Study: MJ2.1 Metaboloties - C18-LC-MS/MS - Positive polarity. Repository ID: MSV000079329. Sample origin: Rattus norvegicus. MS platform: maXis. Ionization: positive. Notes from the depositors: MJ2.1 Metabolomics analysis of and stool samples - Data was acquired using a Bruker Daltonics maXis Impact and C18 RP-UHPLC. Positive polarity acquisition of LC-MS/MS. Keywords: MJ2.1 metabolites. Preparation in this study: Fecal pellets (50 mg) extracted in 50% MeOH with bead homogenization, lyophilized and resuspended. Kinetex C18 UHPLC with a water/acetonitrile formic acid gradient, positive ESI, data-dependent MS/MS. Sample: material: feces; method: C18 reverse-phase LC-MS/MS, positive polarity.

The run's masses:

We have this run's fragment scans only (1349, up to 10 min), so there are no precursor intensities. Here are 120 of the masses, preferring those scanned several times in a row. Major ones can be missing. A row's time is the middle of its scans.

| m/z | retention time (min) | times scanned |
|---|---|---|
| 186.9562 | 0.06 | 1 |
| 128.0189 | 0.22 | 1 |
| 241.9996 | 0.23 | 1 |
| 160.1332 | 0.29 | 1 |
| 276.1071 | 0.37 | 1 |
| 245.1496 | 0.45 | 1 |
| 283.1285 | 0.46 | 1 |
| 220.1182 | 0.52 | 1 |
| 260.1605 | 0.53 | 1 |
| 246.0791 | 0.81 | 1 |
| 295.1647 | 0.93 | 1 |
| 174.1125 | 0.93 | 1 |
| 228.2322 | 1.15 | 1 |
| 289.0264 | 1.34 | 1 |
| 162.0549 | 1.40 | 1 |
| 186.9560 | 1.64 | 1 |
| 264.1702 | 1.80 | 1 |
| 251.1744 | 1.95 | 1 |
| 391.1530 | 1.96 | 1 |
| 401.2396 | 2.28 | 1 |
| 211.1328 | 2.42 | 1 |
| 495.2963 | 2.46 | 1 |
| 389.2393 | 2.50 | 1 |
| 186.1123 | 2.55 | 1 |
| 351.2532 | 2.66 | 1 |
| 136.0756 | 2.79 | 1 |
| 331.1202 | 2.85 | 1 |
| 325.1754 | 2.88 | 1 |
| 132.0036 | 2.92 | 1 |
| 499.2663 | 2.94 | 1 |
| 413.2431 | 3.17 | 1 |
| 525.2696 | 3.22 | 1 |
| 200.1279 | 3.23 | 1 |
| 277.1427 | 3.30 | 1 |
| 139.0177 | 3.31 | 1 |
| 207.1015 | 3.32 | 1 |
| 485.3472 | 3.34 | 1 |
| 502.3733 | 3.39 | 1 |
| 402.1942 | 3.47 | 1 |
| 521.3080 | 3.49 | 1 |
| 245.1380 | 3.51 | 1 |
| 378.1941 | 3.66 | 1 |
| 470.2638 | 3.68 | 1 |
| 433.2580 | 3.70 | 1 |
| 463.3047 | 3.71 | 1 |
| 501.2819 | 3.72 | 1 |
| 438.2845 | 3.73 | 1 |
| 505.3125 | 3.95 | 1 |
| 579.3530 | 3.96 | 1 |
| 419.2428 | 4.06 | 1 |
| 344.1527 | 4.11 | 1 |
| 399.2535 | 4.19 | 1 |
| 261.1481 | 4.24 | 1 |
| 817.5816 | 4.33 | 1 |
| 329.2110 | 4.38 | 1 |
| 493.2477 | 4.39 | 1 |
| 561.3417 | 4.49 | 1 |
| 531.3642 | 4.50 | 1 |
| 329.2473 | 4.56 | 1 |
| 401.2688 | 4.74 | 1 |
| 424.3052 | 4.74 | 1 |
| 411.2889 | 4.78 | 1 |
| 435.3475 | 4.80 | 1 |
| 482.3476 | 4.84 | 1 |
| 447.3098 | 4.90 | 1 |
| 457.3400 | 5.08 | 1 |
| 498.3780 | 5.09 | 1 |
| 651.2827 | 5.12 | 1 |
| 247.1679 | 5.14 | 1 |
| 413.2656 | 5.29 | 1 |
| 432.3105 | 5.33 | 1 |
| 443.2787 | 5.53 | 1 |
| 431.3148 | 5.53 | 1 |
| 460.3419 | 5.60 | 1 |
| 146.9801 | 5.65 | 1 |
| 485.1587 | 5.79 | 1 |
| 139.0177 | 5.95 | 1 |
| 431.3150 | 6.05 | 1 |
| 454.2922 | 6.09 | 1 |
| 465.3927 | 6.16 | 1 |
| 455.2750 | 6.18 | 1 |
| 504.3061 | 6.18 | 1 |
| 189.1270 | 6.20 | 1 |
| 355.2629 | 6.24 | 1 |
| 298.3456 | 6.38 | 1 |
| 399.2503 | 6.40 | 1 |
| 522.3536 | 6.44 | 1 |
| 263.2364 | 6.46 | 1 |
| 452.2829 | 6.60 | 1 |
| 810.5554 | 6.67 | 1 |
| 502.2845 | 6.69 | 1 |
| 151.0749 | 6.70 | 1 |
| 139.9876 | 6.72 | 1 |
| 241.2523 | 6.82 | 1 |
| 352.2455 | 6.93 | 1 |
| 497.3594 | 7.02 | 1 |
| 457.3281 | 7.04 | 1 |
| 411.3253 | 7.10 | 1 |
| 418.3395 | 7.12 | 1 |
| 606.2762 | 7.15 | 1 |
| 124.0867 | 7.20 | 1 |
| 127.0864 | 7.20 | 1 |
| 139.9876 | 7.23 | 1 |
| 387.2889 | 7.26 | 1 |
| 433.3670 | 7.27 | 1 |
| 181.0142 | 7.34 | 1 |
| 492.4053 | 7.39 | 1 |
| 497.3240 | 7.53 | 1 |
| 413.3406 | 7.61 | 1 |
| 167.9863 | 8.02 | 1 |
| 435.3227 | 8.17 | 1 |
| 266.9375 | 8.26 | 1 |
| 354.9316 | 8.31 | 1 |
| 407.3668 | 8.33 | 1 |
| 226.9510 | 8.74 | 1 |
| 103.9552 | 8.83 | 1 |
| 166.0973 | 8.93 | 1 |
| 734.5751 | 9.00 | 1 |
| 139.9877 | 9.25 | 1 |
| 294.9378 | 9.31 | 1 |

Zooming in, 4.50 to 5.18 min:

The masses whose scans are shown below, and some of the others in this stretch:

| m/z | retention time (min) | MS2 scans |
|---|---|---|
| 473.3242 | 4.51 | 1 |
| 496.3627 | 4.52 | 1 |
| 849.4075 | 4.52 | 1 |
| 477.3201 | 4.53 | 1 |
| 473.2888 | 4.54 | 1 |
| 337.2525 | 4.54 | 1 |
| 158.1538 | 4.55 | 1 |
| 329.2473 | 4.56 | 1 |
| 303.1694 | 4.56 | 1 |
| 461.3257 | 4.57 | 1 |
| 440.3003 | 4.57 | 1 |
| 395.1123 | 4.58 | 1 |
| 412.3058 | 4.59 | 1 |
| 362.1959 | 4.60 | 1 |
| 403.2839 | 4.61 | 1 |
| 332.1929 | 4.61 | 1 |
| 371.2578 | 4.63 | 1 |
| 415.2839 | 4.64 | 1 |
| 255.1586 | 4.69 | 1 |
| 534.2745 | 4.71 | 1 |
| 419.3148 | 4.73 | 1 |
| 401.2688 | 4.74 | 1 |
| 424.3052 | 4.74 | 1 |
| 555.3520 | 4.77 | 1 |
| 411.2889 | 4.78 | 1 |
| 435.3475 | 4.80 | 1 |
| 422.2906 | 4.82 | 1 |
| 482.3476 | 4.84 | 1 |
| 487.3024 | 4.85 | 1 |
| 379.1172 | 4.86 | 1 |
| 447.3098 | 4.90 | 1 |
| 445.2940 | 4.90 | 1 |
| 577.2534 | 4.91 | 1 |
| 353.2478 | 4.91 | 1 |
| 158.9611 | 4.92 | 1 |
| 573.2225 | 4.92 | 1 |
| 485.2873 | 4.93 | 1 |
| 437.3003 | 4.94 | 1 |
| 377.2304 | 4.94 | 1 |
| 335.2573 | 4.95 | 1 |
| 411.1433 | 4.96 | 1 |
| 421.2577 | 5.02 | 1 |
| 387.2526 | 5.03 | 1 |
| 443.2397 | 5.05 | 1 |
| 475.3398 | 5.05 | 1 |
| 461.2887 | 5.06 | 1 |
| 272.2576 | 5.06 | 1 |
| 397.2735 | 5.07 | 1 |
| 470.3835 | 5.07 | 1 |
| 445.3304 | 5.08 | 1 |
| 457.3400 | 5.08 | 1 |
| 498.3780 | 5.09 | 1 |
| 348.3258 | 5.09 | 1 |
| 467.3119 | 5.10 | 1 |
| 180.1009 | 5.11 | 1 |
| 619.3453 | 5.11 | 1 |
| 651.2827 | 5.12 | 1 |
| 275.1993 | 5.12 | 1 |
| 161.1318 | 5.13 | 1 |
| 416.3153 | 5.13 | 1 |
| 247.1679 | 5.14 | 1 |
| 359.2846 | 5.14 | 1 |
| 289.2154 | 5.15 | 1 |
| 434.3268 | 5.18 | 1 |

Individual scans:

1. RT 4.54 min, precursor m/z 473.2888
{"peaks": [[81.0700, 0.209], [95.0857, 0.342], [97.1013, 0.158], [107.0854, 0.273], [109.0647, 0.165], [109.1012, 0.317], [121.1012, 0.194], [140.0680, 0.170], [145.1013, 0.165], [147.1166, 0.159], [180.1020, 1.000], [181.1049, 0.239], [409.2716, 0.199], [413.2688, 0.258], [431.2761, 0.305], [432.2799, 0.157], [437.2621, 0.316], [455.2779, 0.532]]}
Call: Ion formula probably C28H41O6+. Confidence 0.69.
Assigned peaks: 81.0700: C6H9+ | 95.0857: C7H11+ | 97.1013: C7H13+ | 107.0854: C8H11+ | 109.0647: C7H9O+ | 109.1012: C8H13+ | 121.1012: C9H13+ | 145.1013: C11H13+ | 147.1166: C11H15+ | 413.2688: C26H37O4+ (loss of C2H4O2) | 455.2779: C28H39O5+ (loss of H2O)

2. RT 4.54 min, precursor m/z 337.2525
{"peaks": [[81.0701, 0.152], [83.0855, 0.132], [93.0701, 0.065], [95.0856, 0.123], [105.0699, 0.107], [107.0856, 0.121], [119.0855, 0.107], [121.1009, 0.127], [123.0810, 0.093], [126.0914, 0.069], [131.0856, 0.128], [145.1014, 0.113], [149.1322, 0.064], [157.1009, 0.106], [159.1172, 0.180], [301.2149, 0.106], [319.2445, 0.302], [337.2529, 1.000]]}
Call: Ion formula C24H33O+; adduct and structure open. This scan alone may not settle the call. Confidence 0.97.
Assigned peaks: 81.0701: C6H9+ | 83.0855: C6H11+ | 93.0701: C7H9+ | 95.0856: C7H11+ | 105.0699: C8H9+ | 107.0856: C8H11+ | 119.0855: C9H11+ | 121.1009: C9H13+ | 123.0810: C8H11O+ | 131.0856: C10H11+ | 145.1014: C11H13+ (loss of C13H20O) | 149.1322: C11H17+ (loss of C13H16O) | 157.1009: C12H13+ (loss of C12H20O) | 159.1172: C12H15+ (loss of C12H18O) | 337.2529: precursor

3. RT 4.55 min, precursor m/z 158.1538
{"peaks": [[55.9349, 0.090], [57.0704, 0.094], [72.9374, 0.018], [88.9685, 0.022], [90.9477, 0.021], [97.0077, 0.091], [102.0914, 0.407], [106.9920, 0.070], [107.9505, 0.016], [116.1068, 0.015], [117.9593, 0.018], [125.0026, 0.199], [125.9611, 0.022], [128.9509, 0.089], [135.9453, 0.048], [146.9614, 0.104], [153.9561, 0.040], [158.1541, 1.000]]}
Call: Ion C9H20NO+, likely [M+H]+ of C9H19NO; structure open.

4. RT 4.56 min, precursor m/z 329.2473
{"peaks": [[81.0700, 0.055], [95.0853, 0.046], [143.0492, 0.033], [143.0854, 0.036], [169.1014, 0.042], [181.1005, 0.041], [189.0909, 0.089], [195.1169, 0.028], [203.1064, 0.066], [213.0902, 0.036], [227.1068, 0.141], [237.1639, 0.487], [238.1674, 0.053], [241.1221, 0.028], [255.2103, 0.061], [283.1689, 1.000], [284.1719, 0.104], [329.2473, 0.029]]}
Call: Ion formula C22H33O2+; adduct and structure open. This ion alone may not settle the call. Some main peaks are unassigned, so the spectrum may be mixed.

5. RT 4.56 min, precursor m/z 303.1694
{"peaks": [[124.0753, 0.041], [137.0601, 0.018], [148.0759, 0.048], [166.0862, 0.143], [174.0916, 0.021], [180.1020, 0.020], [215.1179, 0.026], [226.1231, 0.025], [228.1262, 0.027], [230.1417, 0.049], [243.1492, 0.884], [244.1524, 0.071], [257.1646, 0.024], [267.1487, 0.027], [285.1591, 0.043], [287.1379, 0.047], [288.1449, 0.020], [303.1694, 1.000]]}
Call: [M+H]+ of C17H22N2O3; a weak lead is CCC1=C(C)C(=O)NC1=Cc1[nH]c(C)c(CCC(=O)O)c1C or something close to it. Confidence 0.52.
Assigned peaks: 124.0753: C7H10NO+ (loss of C10H13NO2) | 148.0759: C9H10NO+ (loss of C8H13NO2) | 166.0862: C9H12NO2+ (loss of C8H11NO) | 243.1492: C15H19N2O+ (loss of C2H4O2) | 285.1591: C17H21N2O2+ (loss of H2O) | 287.1379: C16H19N2O3+ (loss of CH4) | 303.1694: precursor
Ranked candidates for C17H22N2O3 [M+H]+: CCC1=C(C)C(=O)NC1=Cc1[nH]c(C)c(CCC(=O)O)c1C, p=0.29 | CCC1=C(CC)C(=Cc2[nH]cc(CCC(=O)O)c2C)NC1=O, p=0.05 | CCC1=C(C)C(=O)NC1=Cc1cc(C)c(CCCC(=O)O)[nH]1, p=0.04 | none of these, p=0.62

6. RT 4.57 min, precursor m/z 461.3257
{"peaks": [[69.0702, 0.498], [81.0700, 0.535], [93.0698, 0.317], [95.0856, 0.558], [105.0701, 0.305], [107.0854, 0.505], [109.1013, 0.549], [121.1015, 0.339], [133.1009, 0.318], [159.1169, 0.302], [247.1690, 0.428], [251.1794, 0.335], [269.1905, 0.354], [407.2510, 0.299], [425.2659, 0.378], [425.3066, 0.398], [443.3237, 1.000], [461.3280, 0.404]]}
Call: Ion formula probably C28H45O5+. Confidence 0.83.
Assigned peaks: 69.0702: C5H9+ | 81.0700: C6H9+ | 93.0698: C7H9+ | 95.0856: C7H11+ | 105.0701: C8H9+ | 107.0854: C8H11+ | 109.1013: C8H13+ | 121.1015: C9H13+ | 133.1009: C10H13+ | 159.1169: C12H15+ | 247.1690: C16H23O2+ | 251.1794: C19H23+ | 269.1905: C19H25O+ (loss of C9H20O4) | 425.3066: C28H41O3+ (loss of 2 H2O) | 461.3280: precursor

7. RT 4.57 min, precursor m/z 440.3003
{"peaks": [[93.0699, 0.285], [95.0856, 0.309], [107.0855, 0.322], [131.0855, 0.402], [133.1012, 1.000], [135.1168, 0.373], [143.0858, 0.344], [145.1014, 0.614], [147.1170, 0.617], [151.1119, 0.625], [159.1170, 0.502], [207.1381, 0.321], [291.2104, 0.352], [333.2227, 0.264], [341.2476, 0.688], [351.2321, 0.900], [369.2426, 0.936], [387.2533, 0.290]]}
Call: Level 3: related to the [M+NH4]+ ion of cholic acid, CC(CCC(=O)O)C1CCC2C3C(O)CC4CC(O)CCC4(C)C3CC(O)C12C, with +O -H2 (+13.9793 Da). Ion C24H42NO6+, neutral C24H38O6. The scaffold is a hypothesis.
Assigned peaks: 93.0699: C7H9+ | 95.0856: C7H11+ | 107.0855: C8H11+ | 131.0855: C10H11+ | 133.1012: C10H13+ | 135.1168: C10H15+ | 143.0858: C11H11+ | 145.1014: C11H13+ | 147.1170: C11H15+ | 159.1170: C12H15+ | 207.1381: C13H19O2+ | 351.2321: C24H31O2+ | 369.2426: C24H33O3+

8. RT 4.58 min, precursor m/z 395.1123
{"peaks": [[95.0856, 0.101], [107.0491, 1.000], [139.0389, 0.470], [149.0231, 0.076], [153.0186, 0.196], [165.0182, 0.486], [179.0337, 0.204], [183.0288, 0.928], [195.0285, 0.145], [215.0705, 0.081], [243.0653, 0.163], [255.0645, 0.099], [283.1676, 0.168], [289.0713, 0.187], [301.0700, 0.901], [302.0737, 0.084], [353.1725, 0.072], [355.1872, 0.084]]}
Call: Ion C22H19O7+, likely [M+H]+ of C22H18O7; structure open. Confidence 0.98. Class: Diarylheptanoids.
Assigned peaks: 95.0856: C7H11+ | 107.0491: C7H7O+ | 139.0389: C7H7O3+ | 149.0231: C8H5O3+ | 153.0186: C7H5O4+ | 165.0182: C8H5O4+ | 179.0337: C9H7O4+ | 183.0288: C8H7O5+ | 195.0285: C9H7O5+ | 215.0705: C13H11O3+ (loss of C9H8O4) | 243.0653: C14H11O4+ (loss of C8H8O3) | 255.0645: C15H11O4+ (loss of C7H8O3) | 289.0713: C15H13O6+ (loss of C7H6O) | 301.0700: C16H13O6+ (loss of C6H6O)
Ranked candidates for C22H18O7 [M+H]+: O=C1c2c(O)cc(O)c(Cc3ccccc3O)c2OC(c2ccc(O)cc2)C1O (in silico), p=0.11 | Gericudranin E, O=C1c2c(cc(O)c(Cc3ccc(O)cc3)c2O)OC(c2ccc(O)cc2)C1O, p=0.04 | O=C1c2c(cc(O)c(Cc3ccccc3O)c2O)OC(c2ccc(O)cc2)C1O (in silico), p=0.03 | none of these, p=0.82

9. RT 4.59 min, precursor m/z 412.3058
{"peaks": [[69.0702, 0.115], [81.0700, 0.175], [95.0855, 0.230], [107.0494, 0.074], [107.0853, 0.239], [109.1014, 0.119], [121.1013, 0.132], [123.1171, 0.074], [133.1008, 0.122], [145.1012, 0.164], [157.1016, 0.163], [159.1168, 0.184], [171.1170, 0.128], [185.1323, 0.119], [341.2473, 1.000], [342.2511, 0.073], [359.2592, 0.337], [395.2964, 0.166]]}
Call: [M+NH4]+ of C23H38O5; probably Norcholic acid, CC(CC(=O)O)C1CCC2C3C(O)CC4CC(O)CCC4(C)C3CC(O)C12C or a near isomer. Confidence 0.77.
Assigned peaks: 69.0702: C5H9+ | 81.0700: C6H9+ | 95.0855: C7H11+ | 107.0494: C7H7O+ | 107.0853: C8H11+ | 109.1014: C8H13+ | 121.1013: C9H13+ | 123.1171: C9H15+ | 133.1008: C10H13+ | 145.1012: C11H13+ | 157.1016: C12H13+ | 159.1168: C12H15+ | 171.1170: C13H15+ | 185.1323: C14H17+ | 341.2473: C23H33O2+ | 359.2592: C23H35O3+ (loss of 2 H2O + NH3)
Ranked candidates for C23H38O5 [M+NH4]+: Norcholic acid, CC(CC(=O)O)C1CCC2C3C(O)CC4CC(O)CCC4(C)C3CC(O)C12C, p=0.13 | CC(CCC(=O)O)C1CCC2C1C(O)CC1C2C(O)CC2CC(O)CCC21C, p=0.06 | Noravicholic acid, CC(CC(=O)O)C1C(O)CC2C3C(O)CC4CC(O)CCC4(C)C3CCC21C, p=0.04 | CC(CCC(=O)O)C1CCC2C3C(O)CC4CC(O)CCC4C3CC(O)C12C, p=0.04 | CC12CCC(O)CC1CC(O)C1C2CC(O)C2(C)C(CCCC(=O)O)CCC12, p=0.04 | none of these, p=0.69

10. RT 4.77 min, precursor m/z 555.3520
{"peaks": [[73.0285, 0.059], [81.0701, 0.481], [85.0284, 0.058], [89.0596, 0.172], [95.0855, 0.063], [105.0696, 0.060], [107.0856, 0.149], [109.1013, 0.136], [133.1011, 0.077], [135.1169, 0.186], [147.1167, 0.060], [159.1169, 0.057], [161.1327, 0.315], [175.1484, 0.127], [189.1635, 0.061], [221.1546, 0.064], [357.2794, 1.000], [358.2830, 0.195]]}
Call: Ion C30H51O9+, likely [M+H]+ of C30H50O9; structure open. Confidence 0.95.
Assigned peaks: 73.0285: C3H5O2+ | 81.0701: C6H9+ | 85.0284: C4H5O2+ | 89.0596: C4H9O2+ | 95.0855: C7H11+ | 105.0696: C8H9+ | 107.0856: C8H11+ | 109.1013: C8H13+ | 133.1011: C10H13+ | 135.1169: C10H15+ | 147.1167: C11H15+ | 159.1169: C12H15+ | 161.1327: C12H17+ | 175.1484: C13H19+ | 189.1635: C14H21+ | 221.1546: C14H21O2+ | 357.2794: C24H37O2+ (loss of C6H14O7)
Ranked candidates for C30H50O9 [M+H]+: CC(CCC(=O)O)C1CCC2C3CC(OC4OC(CO)C(O)C(O)C4O)C4CC(O)CCC4(C)C3CCC12C, p=0.10 | CC(CCC(=O)O)C1CCC2C3CCC4CC(OC5OC(CO)C(O)C(O)C5O)CCC4(C)C3CC(O)C12C, p=0.05 | none of these, p=0.85

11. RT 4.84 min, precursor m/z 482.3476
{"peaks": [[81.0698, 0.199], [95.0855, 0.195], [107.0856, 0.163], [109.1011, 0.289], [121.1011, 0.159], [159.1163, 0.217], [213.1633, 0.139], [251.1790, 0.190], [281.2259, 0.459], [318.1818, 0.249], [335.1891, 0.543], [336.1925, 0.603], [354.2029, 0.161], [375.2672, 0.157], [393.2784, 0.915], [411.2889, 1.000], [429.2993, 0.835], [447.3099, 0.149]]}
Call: Ion C27H48NO6+, likely [M+NH4]+ of C27H44O6; structure open. Confidence 0.99. Class: Steroids and steroid derivatives.
Assigned peaks: 81.0698: C6H9+ | 95.0855: C7H11+ | 107.0856: C8H11+ | 109.1011: C8H13+ | 121.1011: C9H13+ | 159.1163: C12H15+ | 213.1633: C16H21+ | 251.1790: C19H23+ | 336.1925: C19H28O5+• | 354.2029: C19H30O6+• | 393.2784: C27H37O2+ | 411.2889: C27H39O3+ | 429.2993: C27H41O4+ (loss of 2 H2O + NH3) | 447.3099: C27H43O5+ (loss of H2O + NH3)
Ranked candidates for C27H44O6 [M+NH4]+: CC(CC=CC(CO)C(=O)O)C1CCC2C3C(O)CC4CC(O)CCC4(C)C3CC(O)C12C, p=0.11 | none of these, p=0.89

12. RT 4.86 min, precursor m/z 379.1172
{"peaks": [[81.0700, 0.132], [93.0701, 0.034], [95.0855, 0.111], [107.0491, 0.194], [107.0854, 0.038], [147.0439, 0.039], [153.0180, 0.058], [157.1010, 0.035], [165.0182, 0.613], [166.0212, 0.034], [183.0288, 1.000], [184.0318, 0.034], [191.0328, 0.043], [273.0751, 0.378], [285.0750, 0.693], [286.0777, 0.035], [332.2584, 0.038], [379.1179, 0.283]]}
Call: Ion C22H19O6+, likely [M+H]+ of C22H18O6; structure open. Confidence 0.98.
Assigned peaks: 81.0700: C6H9+ | 95.0855: C7H11+ | 107.0491: C7H7O+ | 153.0180: C7H5O4+ | 165.0182: C8H5O4+ | 183.0288: C8H7O5+ (loss of C14H12O) | 273.0751: C15H13O5+ (loss of C7H6O) | 285.0750: C16H13O5+ (loss of C6H6O) | 379.1179: precursor
Ranked candidates for C22H18O6 [M+H]+: Phelligrin A, O=C1CC(c2ccc(O)cc2)Oc2cc(O)c(Cc3ccccc3O)c(O)c21, p=0.13 | O=C1CC(c2ccc(O)cc2)Oc2c(Cc3ccccc3O)c(O)cc(O)c21 (in silico), p=0.04 | none of these, p=0.83

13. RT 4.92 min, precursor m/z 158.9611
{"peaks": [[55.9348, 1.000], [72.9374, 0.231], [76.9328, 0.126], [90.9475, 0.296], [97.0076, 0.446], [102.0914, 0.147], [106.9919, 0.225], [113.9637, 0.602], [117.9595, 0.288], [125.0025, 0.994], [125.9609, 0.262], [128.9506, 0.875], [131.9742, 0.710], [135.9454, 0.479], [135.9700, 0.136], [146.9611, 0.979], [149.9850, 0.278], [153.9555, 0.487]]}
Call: Likely inorganic or metal-containing ion. Confidence 0.80.

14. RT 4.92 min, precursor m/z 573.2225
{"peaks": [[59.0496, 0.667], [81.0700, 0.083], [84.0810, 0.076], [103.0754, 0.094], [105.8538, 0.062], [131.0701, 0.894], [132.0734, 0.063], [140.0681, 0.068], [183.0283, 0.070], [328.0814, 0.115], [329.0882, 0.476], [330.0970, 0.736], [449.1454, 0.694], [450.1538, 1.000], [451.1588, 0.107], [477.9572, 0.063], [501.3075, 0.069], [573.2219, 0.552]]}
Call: By mass alone: 131.0701 C6H11O3+, 103.0754 C5H11O2+, 84.0810 C5H10N+, 81.0700 C6H9+, 59.0496 C3H7O+. Candidate ion formulas, none certain: C32H33N2O8+ 0.15.

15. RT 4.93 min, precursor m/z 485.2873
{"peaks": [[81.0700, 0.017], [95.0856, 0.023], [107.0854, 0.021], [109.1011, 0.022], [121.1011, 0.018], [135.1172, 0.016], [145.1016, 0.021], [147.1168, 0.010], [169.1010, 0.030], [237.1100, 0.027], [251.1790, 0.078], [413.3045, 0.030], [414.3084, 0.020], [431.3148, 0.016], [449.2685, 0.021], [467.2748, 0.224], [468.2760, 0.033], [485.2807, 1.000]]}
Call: Candidate ion formulas, none certain: C22H46O9P+ 0.60; C27H42NaO6+ 0.31. The first would be C22H45O9P as [M+H]+. Under C22H46O9P+: fragment formulas: 467.2748 C22H44O8P+, 413.3045 C20H46O6P+, 251.1790 C19H23+, 169.1010 C13H13+, 147.1168 C11H15+, 145.1016 C11H13+, 135.1172 C10H15+, 121.1011 C9H13+, 109.1011 C8H13+, 107.0854 C8H11+, 95.0856 C7H11+, 81.0700 C6H9+.

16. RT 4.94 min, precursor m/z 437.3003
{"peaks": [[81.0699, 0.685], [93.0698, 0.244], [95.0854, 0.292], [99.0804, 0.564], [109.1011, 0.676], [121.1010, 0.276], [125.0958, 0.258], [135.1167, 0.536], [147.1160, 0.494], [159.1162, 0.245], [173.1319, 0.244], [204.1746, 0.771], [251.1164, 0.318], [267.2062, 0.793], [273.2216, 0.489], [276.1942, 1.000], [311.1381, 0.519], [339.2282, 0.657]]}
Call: Candidate ion formulas, none certain: C24H41N2O5+ 0.64. Under C24H41N2O5+: peaks explained: 339.2282 C18H31N2O4+, 273.2216 C19H29O+, 267.2062 C15H27N2O2+, 204.1746 C14H22N+, 173.1319 C13H17+, 159.1162 C12H15+, 147.1160 C11H15+, 135.1167 C10H15+, 125.0958 C8H13O+, 121.1010 C9H13+, 109.1011 C8H13+, 99.0804 C6H11O+, 95.0854 C7H11+, 93.0698 C7H9+, 81.0699 C6H9+.

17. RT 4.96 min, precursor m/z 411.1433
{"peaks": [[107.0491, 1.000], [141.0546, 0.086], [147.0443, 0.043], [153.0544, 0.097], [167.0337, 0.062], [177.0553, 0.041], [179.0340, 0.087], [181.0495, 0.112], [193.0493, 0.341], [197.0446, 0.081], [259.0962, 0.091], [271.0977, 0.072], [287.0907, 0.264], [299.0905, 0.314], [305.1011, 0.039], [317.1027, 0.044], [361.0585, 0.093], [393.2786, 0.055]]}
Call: Ion C23H23O7+, likely [M+H]+ of C23H22O7; structure open. Confidence 0.97.
Assigned peaks: 107.0491: C7H7O+ | 141.0546: C7H9O3+ | 147.0443: C9H7O2+ | 153.0544: C8H9O3+ | 167.0337: C8H7O4+ | 177.0553: C10H9O3+ | 179.0340: C9H7O4+ | 181.0495: C9H9O4+ | 193.0493: C10H9O4+ | 197.0446: C9H9O5+ | 259.0962: C15H15O4+ (loss of C8H8O3) | 271.0977: C16H15O4+ (loss of C7H8O3) | 287.0907: C16H15O5+ (loss of C7H8O2) | 299.0905: C17H15O5+ (loss of C6H8O2) | 317.1027: C17H17O6+ (loss of C6H6O)
Ranked candidates for C23H22O7 [M+H]+: COc1cc(O)c(Cc2ccccc2O)c(O)c1C(=O)C(O)Cc1ccc(O)cc1 (in silico), p=0.15 | none of these, p=0.85

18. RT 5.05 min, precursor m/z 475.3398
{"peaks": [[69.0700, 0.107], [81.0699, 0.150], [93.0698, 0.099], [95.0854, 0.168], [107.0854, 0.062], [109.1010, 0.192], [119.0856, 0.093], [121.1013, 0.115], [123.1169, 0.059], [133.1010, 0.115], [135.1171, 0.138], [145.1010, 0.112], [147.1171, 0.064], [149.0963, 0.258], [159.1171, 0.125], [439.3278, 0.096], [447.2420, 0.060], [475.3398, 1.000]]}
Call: Ion C27H48NaO5+, likely [M+Na]+ of C27H48O5; structure open. This ion alone may not settle the call. Confidence 0.92.
Assigned peaks: 69.0700: C5H9+ | 81.0699: C6H9+ | 93.0698: C7H9+ | 95.0854: C7H11+ | 107.0854: C8H11+ | 109.1010: C8H13+ | 119.0856: C9H11+ | 121.1013: C9H13+ | 123.1169: C9H15+ | 133.1010: C10H13+ | 135.1171: C10H15+ | 145.1010: C11H13+ | 147.1171: C11H15+ | 149.0963: C10H13O+ | 159.1171: C12H15+ | 475.3398: precursor

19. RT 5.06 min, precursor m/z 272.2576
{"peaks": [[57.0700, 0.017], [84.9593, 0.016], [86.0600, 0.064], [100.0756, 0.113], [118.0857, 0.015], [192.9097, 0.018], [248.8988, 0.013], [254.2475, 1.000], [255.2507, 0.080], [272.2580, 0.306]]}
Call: Ion C16H34NO2+, likely [M+H]+ of C16H33NO2; structure open. Confidence 0.81.
Assigned peaks: 86.0600: C4H8NO+ (loss of C12H26O) | 100.0756: C5H10NO+ (loss of C11H24O) | 254.2475: C16H32NO+ (loss of H2O) | 272.2580: precursor
Ranked candidates for C16H33NO2 [M+H]+: CCCCCCCCCCCCN1CCOC(O)C1 (in silico), p=0.11 | none of these, p=0.89

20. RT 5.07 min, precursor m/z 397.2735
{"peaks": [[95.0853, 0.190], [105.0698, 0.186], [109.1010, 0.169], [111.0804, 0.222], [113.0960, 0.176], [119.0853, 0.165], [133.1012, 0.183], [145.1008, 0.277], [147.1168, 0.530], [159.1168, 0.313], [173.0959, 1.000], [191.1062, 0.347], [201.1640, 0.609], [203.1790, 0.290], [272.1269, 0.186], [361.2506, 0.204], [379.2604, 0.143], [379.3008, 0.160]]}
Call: Ion formula C26H37O3+; adduct and structure open. Confidence 0.99.
Assigned peaks: 95.0853: C7H11+ | 105.0698: C8H9+ | 109.1010: C8H13+ | 111.0804: C7H11O+ | 113.0960: C7H13O+ | 119.0853: C9H11+ | 133.1012: C10H13+ | 145.1008: C11H13+ | 147.1168: C11H15+ | 159.1168: C12H15+ | 173.0959: C12H13O+ | 191.1062: C12H15O2+ | 201.1640: C15H21+ (loss of C11H16O3) | 203.1790: C15H23+ (loss of C11H14O3)

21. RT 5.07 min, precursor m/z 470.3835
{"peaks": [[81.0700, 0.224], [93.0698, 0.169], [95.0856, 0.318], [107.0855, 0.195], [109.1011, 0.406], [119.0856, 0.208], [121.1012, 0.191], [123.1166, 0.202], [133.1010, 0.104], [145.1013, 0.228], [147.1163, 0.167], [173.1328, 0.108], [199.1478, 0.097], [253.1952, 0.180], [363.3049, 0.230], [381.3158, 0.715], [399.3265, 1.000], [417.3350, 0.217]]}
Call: Elutes with scan 18, and together they fit one molecule, C27H48O5, as [M+Na]+ there and [M+NH4]+ here. So this ion is probably C27H52NO5+.
Assigned peaks: 81.0700: C6H9+ | 93.0698: C7H9+ | 95.0856: C7H11+ | 107.0855: C8H11+ | 109.1011: C8H13+ | 119.0856: C9H11+ | 121.1012: C9H13+ | 123.1166: C9H15+ | 133.1010: C10H13+ | 145.1013: C11H13+ | 147.1163: C11H15+ | 173.1328: C13H17+ | 199.1478: C15H19+ | 253.1952: C19H25+ | 381.3158: C27H41O+ | 399.3265: C27H43O2+ | 417.3350: C27H45O3+ (loss of 2 H2O + NH3)

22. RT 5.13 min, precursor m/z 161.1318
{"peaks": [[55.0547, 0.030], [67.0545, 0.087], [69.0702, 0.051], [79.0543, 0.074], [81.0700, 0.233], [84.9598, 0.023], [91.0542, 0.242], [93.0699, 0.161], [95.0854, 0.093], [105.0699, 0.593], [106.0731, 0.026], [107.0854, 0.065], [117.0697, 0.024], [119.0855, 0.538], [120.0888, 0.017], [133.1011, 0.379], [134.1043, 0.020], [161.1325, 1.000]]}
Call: Ion formula C12H17+; adduct and structure open. Confidence 0.99.
Assigned peaks: 55.0547: C4H7+ (loss of C8H10) | 67.0545: C5H7+ (loss of C7H10) | 69.0702: C5H9+ (loss of C7H8) | 79.0543: C6H7+ (loss of C6H10) | 81.0700: C6H9+ (loss of C6H8) | 91.0542: C7H7+ (loss of C5H10) | 93.0699: C7H9+ (loss of C5H8) | 95.0854: C7H11+ (loss of C5H6) | 105.0699: C8H9+ (loss of C4H8) | 107.0854: C8H11+ (loss of C4H6) | 117.0697: C9H9+ (loss of C3H8) | 119.0855: C9H11+ (loss of C3H6) | 133.1011: C10H13+ (loss of C2H4) | 161.1325: precursor

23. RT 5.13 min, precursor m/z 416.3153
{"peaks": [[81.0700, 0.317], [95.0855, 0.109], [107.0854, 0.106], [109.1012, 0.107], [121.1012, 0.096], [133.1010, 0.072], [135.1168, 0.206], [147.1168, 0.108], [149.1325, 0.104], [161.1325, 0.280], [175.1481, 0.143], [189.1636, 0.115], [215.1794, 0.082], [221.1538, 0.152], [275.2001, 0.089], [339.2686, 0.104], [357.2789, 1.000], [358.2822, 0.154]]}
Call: Ion formula C26H42NO3+; adduct and structure open. Confidence 0.96.
Assigned peaks: 81.0700: C6H9+ | 95.0855: C7H11+ | 107.0854: C8H11+ | 109.1012: C8H13+ | 121.1012: C9H13+ | 133.1010: C10H13+ | 135.1168: C10H15+ | 147.1168: C11H15+ | 149.1325: C11H17+ | 161.1325: C12H17+ | 175.1481: C13H19+ | 189.1636: C14H21+ | 215.1794: C16H23+ | 221.1538: C14H21O2+ (loss of C12H21NO) | 275.2001: C18H27O2+ (loss of C8H15NO) | 339.2686: C24H35O+ (loss of C2H7NO2) | 357.2789: C24H37O2+ (loss of C2H5NO)

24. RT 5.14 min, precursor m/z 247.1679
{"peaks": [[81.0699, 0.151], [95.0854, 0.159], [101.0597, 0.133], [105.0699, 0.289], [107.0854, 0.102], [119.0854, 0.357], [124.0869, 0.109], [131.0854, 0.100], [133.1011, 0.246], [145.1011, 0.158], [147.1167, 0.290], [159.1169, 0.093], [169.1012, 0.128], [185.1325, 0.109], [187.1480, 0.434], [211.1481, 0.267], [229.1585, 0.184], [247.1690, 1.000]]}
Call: Ion formula C16H23O2+; adduct and structure open. Confidence 1.00.
Assigned peaks: 81.0699: C6H9+ (loss of C10H14O2) | 95.0854: C7H11+ (loss of C9H12O2) | 101.0597: C5H9O2+ (loss of C11H14) | 105.0699: C8H9+ (loss of C8H14O2) | 107.0854: C8H11+ (loss of C8H12O2) | 119.0854: C9H11+ (loss of C7H12O2) | 131.0854: C10H11+ (loss of C6H12O2) | 133.1011: C10H13+ (loss of C6H10O2) | 145.1011: C11H13+ (loss of C5H10O2) | 147.1167: C11H15+ (loss of C5H8O2) | 159.1169: C12H15+ (loss of C4H8O2) | 169.1012: C13H13+ | 185.1325: C14H17+ (loss of C2H6O2) | 187.1480: C14H19+ (loss of C2H4O2) | 211.1481: C16H19+ (loss of 2 H2O) | 229.1585: C16H21O+ (loss of H2O) | 247.1690: precursor

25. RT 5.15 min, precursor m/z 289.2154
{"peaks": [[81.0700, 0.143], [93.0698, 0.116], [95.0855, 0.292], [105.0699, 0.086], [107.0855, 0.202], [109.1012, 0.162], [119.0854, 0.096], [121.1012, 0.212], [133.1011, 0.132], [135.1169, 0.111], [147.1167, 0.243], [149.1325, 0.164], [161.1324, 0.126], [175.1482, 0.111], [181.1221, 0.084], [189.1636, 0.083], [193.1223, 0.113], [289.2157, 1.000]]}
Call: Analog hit: ChenoDeoxyCholic acid | CC(CCC(=O)O)C1CCC2C3C(O)CC4CC(O)CCC4(C)C3CCC12C | [M+H-2H2O]+ | delta -68.0626 | -C5H8. Ion formula C19H29O2+. The scaffold is a hypothesis.
Assigned peaks: 81.0700: C6H9+ | 93.0698: C7H9+ (loss of C12H20O2) | 95.0855: C7H11+ (loss of C12H18O2) | 105.0699: C8H9+ (loss of C11H20O2) | 107.0855: C8H11+ (loss of C11H18O2) | 109.1012: C8H13+ (loss of C11H16O2) | 119.0854: C9H11+ (loss of C10H18O2) | 121.1012: C9H13+ (loss of C10H16O2) | 133.1011: C10H13+ (loss of C9H16O2) | 135.1169: C10H15+ (loss of C9H14O2) | 147.1167: C11H15+ (loss of C8H14O2) | 149.1325: C11H17+ (loss of C8H12O2) | 161.1324: C12H17+ (loss of C7H12O2) | 175.1482: C13H19+ (loss of C6H10O2) | 181.1221: C11H17O2+ (loss of C8H12) | 189.1636: C14H21+ (loss of C5H8O2) | 193.1223: C12H17O2+ (loss of C7H12) | 289.2157: precursor

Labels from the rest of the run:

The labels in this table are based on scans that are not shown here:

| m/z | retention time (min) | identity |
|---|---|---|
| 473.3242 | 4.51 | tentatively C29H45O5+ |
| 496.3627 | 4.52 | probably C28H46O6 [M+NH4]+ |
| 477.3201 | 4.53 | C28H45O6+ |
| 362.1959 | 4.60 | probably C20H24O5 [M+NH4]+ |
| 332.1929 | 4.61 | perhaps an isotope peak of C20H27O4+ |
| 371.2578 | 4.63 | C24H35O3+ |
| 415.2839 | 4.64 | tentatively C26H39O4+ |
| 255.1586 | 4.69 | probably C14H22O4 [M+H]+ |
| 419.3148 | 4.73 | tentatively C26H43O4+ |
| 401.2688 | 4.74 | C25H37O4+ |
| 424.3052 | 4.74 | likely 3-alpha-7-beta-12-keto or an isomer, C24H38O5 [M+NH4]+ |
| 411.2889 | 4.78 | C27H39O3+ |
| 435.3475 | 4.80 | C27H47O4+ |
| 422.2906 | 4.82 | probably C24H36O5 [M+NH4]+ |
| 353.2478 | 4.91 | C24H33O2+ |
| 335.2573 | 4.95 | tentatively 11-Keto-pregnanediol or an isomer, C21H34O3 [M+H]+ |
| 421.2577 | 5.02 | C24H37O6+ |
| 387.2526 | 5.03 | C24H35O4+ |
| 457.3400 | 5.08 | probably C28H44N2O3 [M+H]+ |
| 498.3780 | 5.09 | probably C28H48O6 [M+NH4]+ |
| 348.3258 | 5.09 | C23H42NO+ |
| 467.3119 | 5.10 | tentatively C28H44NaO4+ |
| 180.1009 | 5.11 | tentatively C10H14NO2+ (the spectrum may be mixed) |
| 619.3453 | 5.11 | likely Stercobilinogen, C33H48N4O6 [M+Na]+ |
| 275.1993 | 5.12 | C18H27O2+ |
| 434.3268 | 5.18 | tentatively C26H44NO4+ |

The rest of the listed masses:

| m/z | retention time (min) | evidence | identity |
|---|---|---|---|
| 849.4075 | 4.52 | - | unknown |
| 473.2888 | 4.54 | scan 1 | tentatively C28H41O6+ |
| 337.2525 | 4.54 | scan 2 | probably C24H33O+ |
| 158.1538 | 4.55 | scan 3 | probably C9H19NO [M+H]+ |
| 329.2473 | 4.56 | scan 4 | probably C22H33O2+ (the spectrum may be mixed) |
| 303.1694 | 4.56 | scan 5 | tentatively CCC1=C(C)C(=O)NC1=Cc1[nH]c(C)c(CCC(=O)O)c1C or an isomer, C17H22N2O3 [M+H]+ |
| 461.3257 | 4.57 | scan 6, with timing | probably [M+H-H2O]+ of the molecule that gives 496.3627 (C28H46O6) |
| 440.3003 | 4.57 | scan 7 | probably C24H38O6 [M+NH4]+ |
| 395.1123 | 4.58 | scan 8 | probably C22H18O7 [M+H]+ |
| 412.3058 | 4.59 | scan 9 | likely Norcholic acid or an isomer, C23H38O5 [M+NH4]+ |
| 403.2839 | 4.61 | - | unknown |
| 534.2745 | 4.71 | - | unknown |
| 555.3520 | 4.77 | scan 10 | probably C30H50O9 [M+H]+ |
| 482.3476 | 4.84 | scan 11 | probably C27H44O6 [M+NH4]+ |
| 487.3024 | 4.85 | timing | probably [M+Na]+ of the molecule that gives 482.3476 (C27H44O6) |
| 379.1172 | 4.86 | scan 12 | probably C22H18O6 [M+H]+ |
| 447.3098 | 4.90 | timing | probably [M+H-H2O]+ of the molecule that gives 482.3476 (C27H44O6) |
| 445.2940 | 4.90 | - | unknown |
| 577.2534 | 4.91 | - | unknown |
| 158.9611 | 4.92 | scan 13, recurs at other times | probably an inorganic or metal-containing ion (perhaps background, or a peak's tail) |
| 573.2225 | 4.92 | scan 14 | unknown |
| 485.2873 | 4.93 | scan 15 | unknown |
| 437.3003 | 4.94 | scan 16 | unknown |
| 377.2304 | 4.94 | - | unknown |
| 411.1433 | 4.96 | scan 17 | probably C23H22O7 [M+H]+ |
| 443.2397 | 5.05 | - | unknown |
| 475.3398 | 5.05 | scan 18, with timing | probably [M+Na]+ of the molecule that gives 470.3835 (C27H48O5) |
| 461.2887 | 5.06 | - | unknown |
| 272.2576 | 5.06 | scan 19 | probably C16H33NO2 [M+H]+ |
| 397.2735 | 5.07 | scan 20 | C26H37O3+ |
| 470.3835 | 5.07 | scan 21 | probably C27H48O5 [M+NH4]+ |
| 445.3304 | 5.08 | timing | probably [M+H-2H2O]+ of the molecule that gives 498.3780 (C28H48O6) |
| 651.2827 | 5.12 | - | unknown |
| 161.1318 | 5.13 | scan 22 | C12H17+ |
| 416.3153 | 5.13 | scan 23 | C26H42NO3+ |
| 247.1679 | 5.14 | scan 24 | C16H23O2+ |
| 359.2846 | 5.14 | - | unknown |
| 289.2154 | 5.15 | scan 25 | C19H29O2+ |

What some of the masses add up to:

- At 4.52 min, 2 masses probably come from one molecule, C28H46O6: 496.3627 [M+NH4]+ and 461.3257 [M+H-H2O]+.
- At 4.84 min, 3 masses probably come from one molecule, C27H44O6: 482.3476 [M+NH4]+, 487.3024 [M+Na]+ and 447.3098 [M+H-H2O]+.
- At 5.07 min, 2 masses probably come from one molecule, C27H48O5: 470.3835 [M+NH4]+ and 475.3398 [M+Na]+.
- At 5.09 min, 2 masses probably come from one molecule, C28H48O6: 498.3780 [M+NH4]+ and 445.3304 [M+H-2H2O]+.